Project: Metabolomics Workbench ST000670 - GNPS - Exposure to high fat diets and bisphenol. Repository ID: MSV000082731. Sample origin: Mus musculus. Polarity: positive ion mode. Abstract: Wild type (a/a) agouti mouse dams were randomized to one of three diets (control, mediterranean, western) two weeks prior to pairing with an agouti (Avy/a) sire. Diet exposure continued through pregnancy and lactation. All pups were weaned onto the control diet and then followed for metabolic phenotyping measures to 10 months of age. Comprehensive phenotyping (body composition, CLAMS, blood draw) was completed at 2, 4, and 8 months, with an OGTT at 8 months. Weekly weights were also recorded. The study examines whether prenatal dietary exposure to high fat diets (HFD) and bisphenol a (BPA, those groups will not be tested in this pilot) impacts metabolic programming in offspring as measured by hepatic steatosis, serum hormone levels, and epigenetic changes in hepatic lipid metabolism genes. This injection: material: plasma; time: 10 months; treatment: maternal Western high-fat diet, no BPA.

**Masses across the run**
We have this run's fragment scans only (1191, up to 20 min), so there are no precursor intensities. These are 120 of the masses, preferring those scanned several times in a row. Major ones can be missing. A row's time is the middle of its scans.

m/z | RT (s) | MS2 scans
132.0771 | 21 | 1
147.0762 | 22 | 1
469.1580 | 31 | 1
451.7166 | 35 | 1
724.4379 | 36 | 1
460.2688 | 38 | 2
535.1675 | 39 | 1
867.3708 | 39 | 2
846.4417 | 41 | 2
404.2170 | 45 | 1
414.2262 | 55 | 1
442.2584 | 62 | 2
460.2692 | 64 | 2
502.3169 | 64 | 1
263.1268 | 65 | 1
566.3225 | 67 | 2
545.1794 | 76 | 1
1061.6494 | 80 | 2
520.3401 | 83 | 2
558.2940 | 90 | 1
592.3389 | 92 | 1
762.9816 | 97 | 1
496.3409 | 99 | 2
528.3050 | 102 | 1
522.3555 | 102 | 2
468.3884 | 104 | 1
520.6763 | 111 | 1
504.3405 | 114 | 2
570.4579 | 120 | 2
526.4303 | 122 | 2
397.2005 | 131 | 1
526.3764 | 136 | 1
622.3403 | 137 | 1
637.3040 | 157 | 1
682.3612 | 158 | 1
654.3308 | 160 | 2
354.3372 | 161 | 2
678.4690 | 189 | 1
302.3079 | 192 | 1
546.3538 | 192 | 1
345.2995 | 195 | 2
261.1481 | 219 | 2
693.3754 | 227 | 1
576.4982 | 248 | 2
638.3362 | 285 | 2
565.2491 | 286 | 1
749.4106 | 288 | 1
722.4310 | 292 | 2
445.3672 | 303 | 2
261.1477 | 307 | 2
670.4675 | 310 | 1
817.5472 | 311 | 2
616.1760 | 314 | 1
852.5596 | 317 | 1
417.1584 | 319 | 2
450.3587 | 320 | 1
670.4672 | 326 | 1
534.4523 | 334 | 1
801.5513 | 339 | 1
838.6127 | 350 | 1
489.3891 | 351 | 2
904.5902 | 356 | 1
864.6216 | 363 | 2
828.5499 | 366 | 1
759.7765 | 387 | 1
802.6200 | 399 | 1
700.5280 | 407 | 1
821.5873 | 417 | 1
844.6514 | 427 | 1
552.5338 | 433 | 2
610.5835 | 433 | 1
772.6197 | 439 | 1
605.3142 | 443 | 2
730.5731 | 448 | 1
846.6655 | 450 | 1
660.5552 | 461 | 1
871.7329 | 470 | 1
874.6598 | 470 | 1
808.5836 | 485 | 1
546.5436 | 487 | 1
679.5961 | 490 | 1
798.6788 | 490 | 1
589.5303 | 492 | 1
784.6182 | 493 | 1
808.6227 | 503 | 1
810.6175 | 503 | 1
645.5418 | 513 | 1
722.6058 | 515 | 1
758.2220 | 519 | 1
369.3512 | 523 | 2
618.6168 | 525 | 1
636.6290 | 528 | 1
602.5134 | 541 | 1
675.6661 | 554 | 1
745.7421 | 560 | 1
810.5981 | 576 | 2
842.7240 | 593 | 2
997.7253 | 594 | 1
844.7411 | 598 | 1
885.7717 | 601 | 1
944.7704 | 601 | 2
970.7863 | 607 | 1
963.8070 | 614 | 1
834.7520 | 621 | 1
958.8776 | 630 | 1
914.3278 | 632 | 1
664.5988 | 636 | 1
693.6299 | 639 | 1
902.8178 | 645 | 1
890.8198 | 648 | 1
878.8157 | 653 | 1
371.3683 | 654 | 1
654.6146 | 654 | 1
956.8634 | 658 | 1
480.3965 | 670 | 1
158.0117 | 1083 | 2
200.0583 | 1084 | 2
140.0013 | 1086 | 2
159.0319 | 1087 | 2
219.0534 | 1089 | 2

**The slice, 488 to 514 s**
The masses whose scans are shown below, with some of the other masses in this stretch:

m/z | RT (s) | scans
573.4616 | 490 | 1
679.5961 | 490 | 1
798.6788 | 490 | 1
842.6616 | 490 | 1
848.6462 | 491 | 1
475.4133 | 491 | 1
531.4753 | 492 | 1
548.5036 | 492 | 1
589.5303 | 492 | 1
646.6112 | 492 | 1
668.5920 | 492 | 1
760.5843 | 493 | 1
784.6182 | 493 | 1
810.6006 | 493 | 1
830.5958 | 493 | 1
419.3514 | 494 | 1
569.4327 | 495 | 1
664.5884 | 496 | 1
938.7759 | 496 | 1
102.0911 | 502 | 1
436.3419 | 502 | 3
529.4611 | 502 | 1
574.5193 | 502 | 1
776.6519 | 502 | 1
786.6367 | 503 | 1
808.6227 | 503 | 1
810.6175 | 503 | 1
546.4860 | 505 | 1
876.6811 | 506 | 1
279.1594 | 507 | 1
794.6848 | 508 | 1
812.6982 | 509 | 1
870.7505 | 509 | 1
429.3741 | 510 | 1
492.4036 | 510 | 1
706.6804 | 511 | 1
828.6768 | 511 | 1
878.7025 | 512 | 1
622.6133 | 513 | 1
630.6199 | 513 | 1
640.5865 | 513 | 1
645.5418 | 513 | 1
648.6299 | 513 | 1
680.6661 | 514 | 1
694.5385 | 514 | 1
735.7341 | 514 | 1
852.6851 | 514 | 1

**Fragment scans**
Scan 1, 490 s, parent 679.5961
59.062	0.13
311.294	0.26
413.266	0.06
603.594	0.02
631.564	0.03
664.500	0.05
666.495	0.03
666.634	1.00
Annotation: Reads as inorganic or metal-containing ion. A better scan would help confirm this.

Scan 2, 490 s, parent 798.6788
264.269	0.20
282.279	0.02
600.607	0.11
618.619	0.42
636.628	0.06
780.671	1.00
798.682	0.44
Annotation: Ion formula C47H92NO8+; adduct and structure open.
Annotated peaks:
798.682 C47H92NO8+ precursor
780.671 C47H90NO7+ loss of H2O
636.628 C41H82NO3+
618.619 C41H80NO2+
600.607 C41H78NO+
264.269 C18H34N+

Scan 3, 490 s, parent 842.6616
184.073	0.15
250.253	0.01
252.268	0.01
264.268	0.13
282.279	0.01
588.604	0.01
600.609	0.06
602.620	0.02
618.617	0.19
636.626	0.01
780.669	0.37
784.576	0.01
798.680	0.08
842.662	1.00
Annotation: Tentative composition C48H93NO8P+.
Annotated peaks:
842.662 C48H93NO8P+ precursor
618.617 C41H80NO2+
602.620 C41H80NO+
600.609 C41H78NO+
264.268 C18H34N+
184.073 C5H15NO4P+

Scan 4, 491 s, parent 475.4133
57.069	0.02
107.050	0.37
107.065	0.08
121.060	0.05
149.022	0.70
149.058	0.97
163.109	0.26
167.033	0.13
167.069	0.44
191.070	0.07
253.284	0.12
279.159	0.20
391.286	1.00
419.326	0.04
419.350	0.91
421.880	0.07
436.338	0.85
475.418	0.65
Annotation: Mass differences fit C4H8 to 419.350. Fragments with one fitting formula: 107.050 C7H7O+.

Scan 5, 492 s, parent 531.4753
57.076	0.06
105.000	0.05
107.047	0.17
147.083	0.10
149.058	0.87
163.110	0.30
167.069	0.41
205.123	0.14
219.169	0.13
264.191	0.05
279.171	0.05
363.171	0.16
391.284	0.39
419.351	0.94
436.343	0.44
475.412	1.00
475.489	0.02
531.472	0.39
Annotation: C35H63O3+; most likely C35H62O3 as [M+H]+. No structure assigned. Likely class: Fatty Acyls. A better scan would help confirm this.
Annotated peaks:
531.472 C35H63O3+ precursor
475.412 C31H55O3+ loss of C4H8
419.351 C27H47O3+
205.123 C13H17O2+
167.069 C9H11O3+
149.058 C9H9O2+

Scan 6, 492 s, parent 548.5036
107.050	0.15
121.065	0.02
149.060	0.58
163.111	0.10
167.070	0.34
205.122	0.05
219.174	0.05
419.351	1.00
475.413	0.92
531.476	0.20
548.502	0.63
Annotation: Comes out with scan 5, and the two masses fit one molecule, C35H62O3, as [M+H]+ there and [M+NH4]+ here. The ion is then C35H66NO3+.
Annotated peaks:
548.502 C35H66NO3+ precursor
531.476 C35H63O3+ loss of NH3
475.413 C31H55O3+ loss of C4H11N
419.351 C27H47O3+
219.174 C15H23O+
205.122 C13H17O2+
167.070 C9H11O3+
163.111 C11H15O+
149.060 C9H9O2+
107.050 C7H7O+

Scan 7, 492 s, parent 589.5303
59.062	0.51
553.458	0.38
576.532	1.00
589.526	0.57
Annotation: Ion formula C37H69N2O3+; adduct and structure open. Another ion of the same compound would help confirm this. Some main peaks are unassigned, so the spectrum may be mixed.

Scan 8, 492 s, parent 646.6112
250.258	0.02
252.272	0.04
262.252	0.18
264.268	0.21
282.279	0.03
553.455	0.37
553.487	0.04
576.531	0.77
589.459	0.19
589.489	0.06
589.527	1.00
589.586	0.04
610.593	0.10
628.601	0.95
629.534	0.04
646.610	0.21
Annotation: Ion formula C42H80NO3+; adduct and structure open.
Annotated peaks:
646.610 C42H80NO3+ precursor
628.601 C42H78NO2+ loss of H2O
610.593 C42H76NO+ loss of 2 H2O
576.531 C37H70NO3+ loss of C5H10
264.268 C18H34N+
262.252 C18H32N+

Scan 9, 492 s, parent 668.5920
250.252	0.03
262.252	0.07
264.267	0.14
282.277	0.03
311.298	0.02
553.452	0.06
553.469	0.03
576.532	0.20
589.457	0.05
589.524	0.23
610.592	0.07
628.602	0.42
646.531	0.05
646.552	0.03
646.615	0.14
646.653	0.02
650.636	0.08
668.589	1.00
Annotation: C42H79NNaO3+; most likely C42H79NO3 as [M+Na]+. No structure assigned. Likely class: Sphingolipids.
Annotated peaks:
668.589 C42H79NNaO3+ precursor
282.277 C18H36NO+
262.252 C18H32N+

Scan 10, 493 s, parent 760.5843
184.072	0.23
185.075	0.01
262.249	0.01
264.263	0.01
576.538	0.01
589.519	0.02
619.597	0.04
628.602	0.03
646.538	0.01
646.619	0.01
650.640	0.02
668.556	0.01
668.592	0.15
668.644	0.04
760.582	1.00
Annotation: PC 34:1, C42H82NO8P, [M+H]+; phosphatidylcholine by its class-specific fragments.
Annotated peaks:
760.582 C42H83NO8P+ precursor
646.538 C40H72NO5+
589.519 C38H69O4+
184.072 C5H15NO4P+

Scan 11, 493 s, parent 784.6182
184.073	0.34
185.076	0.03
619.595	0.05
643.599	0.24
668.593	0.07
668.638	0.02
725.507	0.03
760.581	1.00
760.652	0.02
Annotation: Tentative composition C45H87NO7P+. A better scan would help confirm this.

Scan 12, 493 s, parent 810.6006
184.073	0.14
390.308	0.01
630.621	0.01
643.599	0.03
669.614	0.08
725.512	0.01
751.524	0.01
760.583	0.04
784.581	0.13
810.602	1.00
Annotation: [M+H]+ of PC 38:4, C46H84NO8P.
Annotated peaks:
810.602 C46H85NO8P+ precursor
784.581 C44H83NO8P+ loss of C2H2
760.583 C42H83NO8P+ loss of C4H2
751.524 C43H76O8P+ loss of C3H9N
725.512 C41H74O8P+ loss of C5H11N
643.599 C43H79O3+
184.073 C5H15NO4P+

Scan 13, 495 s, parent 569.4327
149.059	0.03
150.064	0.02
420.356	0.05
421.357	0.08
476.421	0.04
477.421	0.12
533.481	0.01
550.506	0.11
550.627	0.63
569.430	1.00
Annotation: Comes out with scan 5, and together they fit one molecule, C35H62O3, as [M+H]+ there and [M+K]+ here. The ion is then C35H62KO3+.

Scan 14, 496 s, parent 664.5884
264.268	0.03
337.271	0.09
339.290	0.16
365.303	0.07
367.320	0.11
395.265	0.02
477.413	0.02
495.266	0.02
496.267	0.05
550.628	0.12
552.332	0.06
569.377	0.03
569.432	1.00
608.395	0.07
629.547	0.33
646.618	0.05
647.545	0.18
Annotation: Ion formula C41H78NO5+; adduct and structure open.

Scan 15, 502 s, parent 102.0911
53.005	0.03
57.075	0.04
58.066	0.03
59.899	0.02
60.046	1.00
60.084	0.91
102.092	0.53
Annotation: Tentative composition C5H12NO+.

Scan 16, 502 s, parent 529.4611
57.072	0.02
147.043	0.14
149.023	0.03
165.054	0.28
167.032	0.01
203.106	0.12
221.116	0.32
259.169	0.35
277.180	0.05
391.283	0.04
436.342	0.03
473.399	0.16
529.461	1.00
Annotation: [M+H]+ of C35H60O3; a weak lead is CCCCCCCCCCCCCCCCCCOC(=O)C=Cc1cc(C(C)(C)C)c(O)c(C(C)(C)C)c1 or something close to it.
Annotated peaks:
529.461 C35H61O3+ precursor
473.399 C31H53O3+ loss of C4H8
277.180 C17H25O3+
259.169 C17H23O2+
221.116 C13H17O3+
203.106 C13H15O2+
165.054 C9H9O3+
149.023 C8H5O3+
147.043 C9H7O2+

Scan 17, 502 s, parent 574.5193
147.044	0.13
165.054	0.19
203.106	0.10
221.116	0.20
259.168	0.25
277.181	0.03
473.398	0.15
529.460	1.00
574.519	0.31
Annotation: C37H68NO3+; most likely C37H64O3 as [M+NH4]+. No structure assigned.
Annotated peaks:
574.519 C37H68NO3+ precursor
529.460 C35H61O3+ loss of C2H7N
473.398 C31H53O3+
259.168 C17H23O2+
221.116 C13H17O3+
203.106 C13H15O2+
165.054 C9H9O3+
147.044 C9H7O2+
Chance of each structure for C37H64O3 [M+NH4]+:
0.20 CCCCCCCCCCCCCCCCCCCCOC(=O)C=Cc1cc(C(C)(C)C)c(O)c(C(C)(C)C)c1 (in silico)
0.80 other

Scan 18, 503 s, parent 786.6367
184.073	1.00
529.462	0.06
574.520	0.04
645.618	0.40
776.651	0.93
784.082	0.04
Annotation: Tentative composition C45H89NO7P+.
Annotated peaks:
645.618 C43H81O3+
184.073 C5H15NO4P+

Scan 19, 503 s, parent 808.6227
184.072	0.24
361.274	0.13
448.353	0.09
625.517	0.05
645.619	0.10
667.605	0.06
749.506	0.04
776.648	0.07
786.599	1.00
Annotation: Tentative composition C45H88NNaO7P+. Another ion of the same compound would help confirm this.

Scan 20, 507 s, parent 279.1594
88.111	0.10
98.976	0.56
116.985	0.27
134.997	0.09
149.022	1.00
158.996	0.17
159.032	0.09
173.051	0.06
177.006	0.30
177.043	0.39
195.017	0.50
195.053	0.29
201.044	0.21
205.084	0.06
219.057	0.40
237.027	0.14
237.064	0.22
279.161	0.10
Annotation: C16H23O4+; most likely C16H22O4 as [M+H]+. No structure assigned. Some main peaks are unassigned, so the spectrum may be mixed.

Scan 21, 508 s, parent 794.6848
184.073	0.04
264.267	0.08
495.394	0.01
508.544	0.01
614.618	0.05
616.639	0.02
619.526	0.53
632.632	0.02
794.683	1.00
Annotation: Probably HexCer 42:1;O2, C48H93NO8, as [M+H-H2O]+.
Annotated peaks:
794.683 C48H92NO7+ precursor
619.526 C39H71O5+
614.618 C42H80NO+
264.267 C18H34N+

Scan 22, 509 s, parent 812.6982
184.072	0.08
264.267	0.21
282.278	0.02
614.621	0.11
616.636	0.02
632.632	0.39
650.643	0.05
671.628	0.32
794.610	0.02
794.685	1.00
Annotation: C48H94NO8+; most likely C48H93NO8 as [M+H]+. No structure assigned.
Annotated peaks:
794.685 C48H92NO7+ loss of H2O
671.628 C45H83O3+
650.643 C42H84NO3+
632.632 C42H82NO2+
614.621 C42H80NO+
264.267 C18H34N+

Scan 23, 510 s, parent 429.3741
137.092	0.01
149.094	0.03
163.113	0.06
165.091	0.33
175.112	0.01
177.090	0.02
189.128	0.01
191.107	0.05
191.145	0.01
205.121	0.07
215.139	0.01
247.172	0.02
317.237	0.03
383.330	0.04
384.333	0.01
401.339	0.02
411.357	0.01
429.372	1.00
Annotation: Ion formula C29H49O2+; adduct and structure open.
Annotated peaks:
429.372 C29H49O2+ precursor
401.339 C27H45O2+ loss of C2H4
383.330 C27H43O+ loss of C2H6O
205.121 C13H17O2+
191.107 C12H15O2+
177.090 C11H13O2+
165.091 C10H13O2+
Chance of each structure for C29H48O2 [M+H]+:
0.26 Cc1c(C)c2c(c(C)c1O)CCC(C)(C=CCC(C)CCCC(C)CCCC(C)C)O2
0.74 other

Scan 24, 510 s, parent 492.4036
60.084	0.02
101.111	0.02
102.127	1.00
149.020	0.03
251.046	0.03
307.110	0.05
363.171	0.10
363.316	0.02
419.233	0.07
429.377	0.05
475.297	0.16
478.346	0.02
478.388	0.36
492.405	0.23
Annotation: Tentative composition C30H54NO4+. A better scan would help confirm this.
Annotated peaks:
492.405 C30H54NO4+ precursor
478.388 C29H52NO4+ loss of CH2
102.127 C6H16N+

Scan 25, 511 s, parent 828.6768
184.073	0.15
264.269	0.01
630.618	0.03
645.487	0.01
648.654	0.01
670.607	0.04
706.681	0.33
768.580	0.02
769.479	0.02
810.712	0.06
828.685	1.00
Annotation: Tentative composition C48H95NO7P+. A better scan would help confirm this.
Annotated peaks:
828.685 C48H95NO7P+ precursor
630.618 C42H80NO2+
184.073 C5H15NO4P+

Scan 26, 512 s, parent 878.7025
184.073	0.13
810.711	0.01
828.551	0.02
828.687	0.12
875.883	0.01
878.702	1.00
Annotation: Lipid: PC O-44:5 (C52H96NO7P, [M+H]+).
Annotated peaks:
878.702 C52H97NO7P+ precursor
828.687 C48H95NO7P+ loss of C4H2
184.073 C5H15NO4P+

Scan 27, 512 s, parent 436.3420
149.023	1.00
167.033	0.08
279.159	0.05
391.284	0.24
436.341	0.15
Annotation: C26H46NO4+; most likely C26H42O4 as [M+NH4]+. No structure assigned. A better scan would help confirm this.
Annotated peaks:
436.341 C26H46NO4+ precursor
391.284 C24H39O4+ loss of C2H7N
279.159 C16H23O4+
167.033 C8H7O4+
149.023 C8H5O3+

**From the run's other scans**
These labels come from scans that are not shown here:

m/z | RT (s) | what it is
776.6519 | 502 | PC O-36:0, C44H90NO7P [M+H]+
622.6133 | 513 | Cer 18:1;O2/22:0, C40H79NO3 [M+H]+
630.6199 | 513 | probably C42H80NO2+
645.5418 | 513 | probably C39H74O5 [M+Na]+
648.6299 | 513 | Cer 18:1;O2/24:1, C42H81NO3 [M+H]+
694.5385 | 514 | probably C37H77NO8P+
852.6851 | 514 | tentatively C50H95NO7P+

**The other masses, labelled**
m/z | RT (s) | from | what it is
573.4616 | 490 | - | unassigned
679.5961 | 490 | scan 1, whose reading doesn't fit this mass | unassigned
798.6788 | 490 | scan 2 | C47H92NO8+
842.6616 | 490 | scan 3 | tentatively C48H93NO8P+
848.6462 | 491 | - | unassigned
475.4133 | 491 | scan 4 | unassigned
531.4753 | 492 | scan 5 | probably C35H62O3 [M+H]+
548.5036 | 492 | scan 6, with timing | probably [M+NH4]+ of the molecule that gives 531.4753 (C35H62O3)
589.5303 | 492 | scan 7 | probably C37H69N2O3+ (the spectrum may be mixed)
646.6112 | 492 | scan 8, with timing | probably [M+H]+ of the molecule that gives 668.5920 (C42H79NO3)
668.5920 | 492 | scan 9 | probably C42H79NO3 [M+Na]+
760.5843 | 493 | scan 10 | PC 34:1, C42H82NO8P [M+H]+
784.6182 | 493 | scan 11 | tentatively C45H87NO7P+
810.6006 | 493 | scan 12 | PC 38:4, C46H84NO8P [M+H]+
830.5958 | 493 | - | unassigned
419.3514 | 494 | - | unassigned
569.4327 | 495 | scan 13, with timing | probably [M+K]+ of the molecule that gives 531.4753 (C35H62O3)
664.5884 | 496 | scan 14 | probably C41H78NO5+
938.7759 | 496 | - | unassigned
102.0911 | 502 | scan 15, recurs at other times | tentatively C5H12NO+ (perhaps background, or a peak's tail)
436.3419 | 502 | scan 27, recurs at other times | probably C26H42O4 [M+NH4]+ (perhaps background, or a peak's tail)
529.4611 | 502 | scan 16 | tentatively CCCCCCCCCCCCCCCCCCOC(=O)C=Cc1cc(C(C)(C)C)c(O)c(C(C)(C)C)c1 or an isomer, C35H60O3 [M+H]+, usually a lab contaminant
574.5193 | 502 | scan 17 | probably C37H64O3 [M+NH4]+
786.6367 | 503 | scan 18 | tentatively C45H89NO7P+
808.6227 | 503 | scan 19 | tentatively C45H88NNaO7P+
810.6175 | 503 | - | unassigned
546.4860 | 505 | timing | probably [M+NH4]+ of the molecule that gives 529.4611 (C35H60O3), usually a lab contaminant
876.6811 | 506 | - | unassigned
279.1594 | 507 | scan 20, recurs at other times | probably C16H22O4 [M+H]+ (the spectrum may be mixed) (perhaps background, or a peak's tail)
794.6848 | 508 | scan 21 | likely HexCer 42:1;O2, C48H93NO8 [M+H-H2O]+
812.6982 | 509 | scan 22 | probably C48H93NO8 [M+H]+
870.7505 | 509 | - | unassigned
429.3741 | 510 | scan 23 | C29H49O2+
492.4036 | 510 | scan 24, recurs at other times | tentatively C30H54NO4+ (perhaps background, or a peak's tail)
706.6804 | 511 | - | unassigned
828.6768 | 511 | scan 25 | tentatively C48H95NO7P+
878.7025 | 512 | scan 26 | PC O-44:5, C52H96NO7P [M+H]+
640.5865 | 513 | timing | probably [M+NH4]+ of the molecule that gives 645.5418 (C39H74O5)
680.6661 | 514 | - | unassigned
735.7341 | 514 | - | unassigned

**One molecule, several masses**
- At 492 s, 3 masses probably come from one molecule, C35H62O3: 531.4753 [M+H]+, 548.5036 [M+NH4]+ and 569.4327 [M+K]+.
- At 492 s, 2 masses probably come from one molecule, C42H79NO3: 668.5920 [M+Na]+ and 646.6112 [M+H]+.
- At 502 s, 2 masses probably come from one molecule, tentatively CCCCCCCCCCCCCCCCCCOC(=O)C=Cc1cc(C(C)(C)C)c(O)c(C(C)(C)C)c1 or an isomer (C35H60O3), usually a lab contaminant: 529.4611 [M+H]+ and 546.4860 [M+NH4]+.
- At 513 s, 2 masses probably come from one molecule, C39H74O5: 645.5418 [M+Na]+ and 640.5865 [M+NH4]+.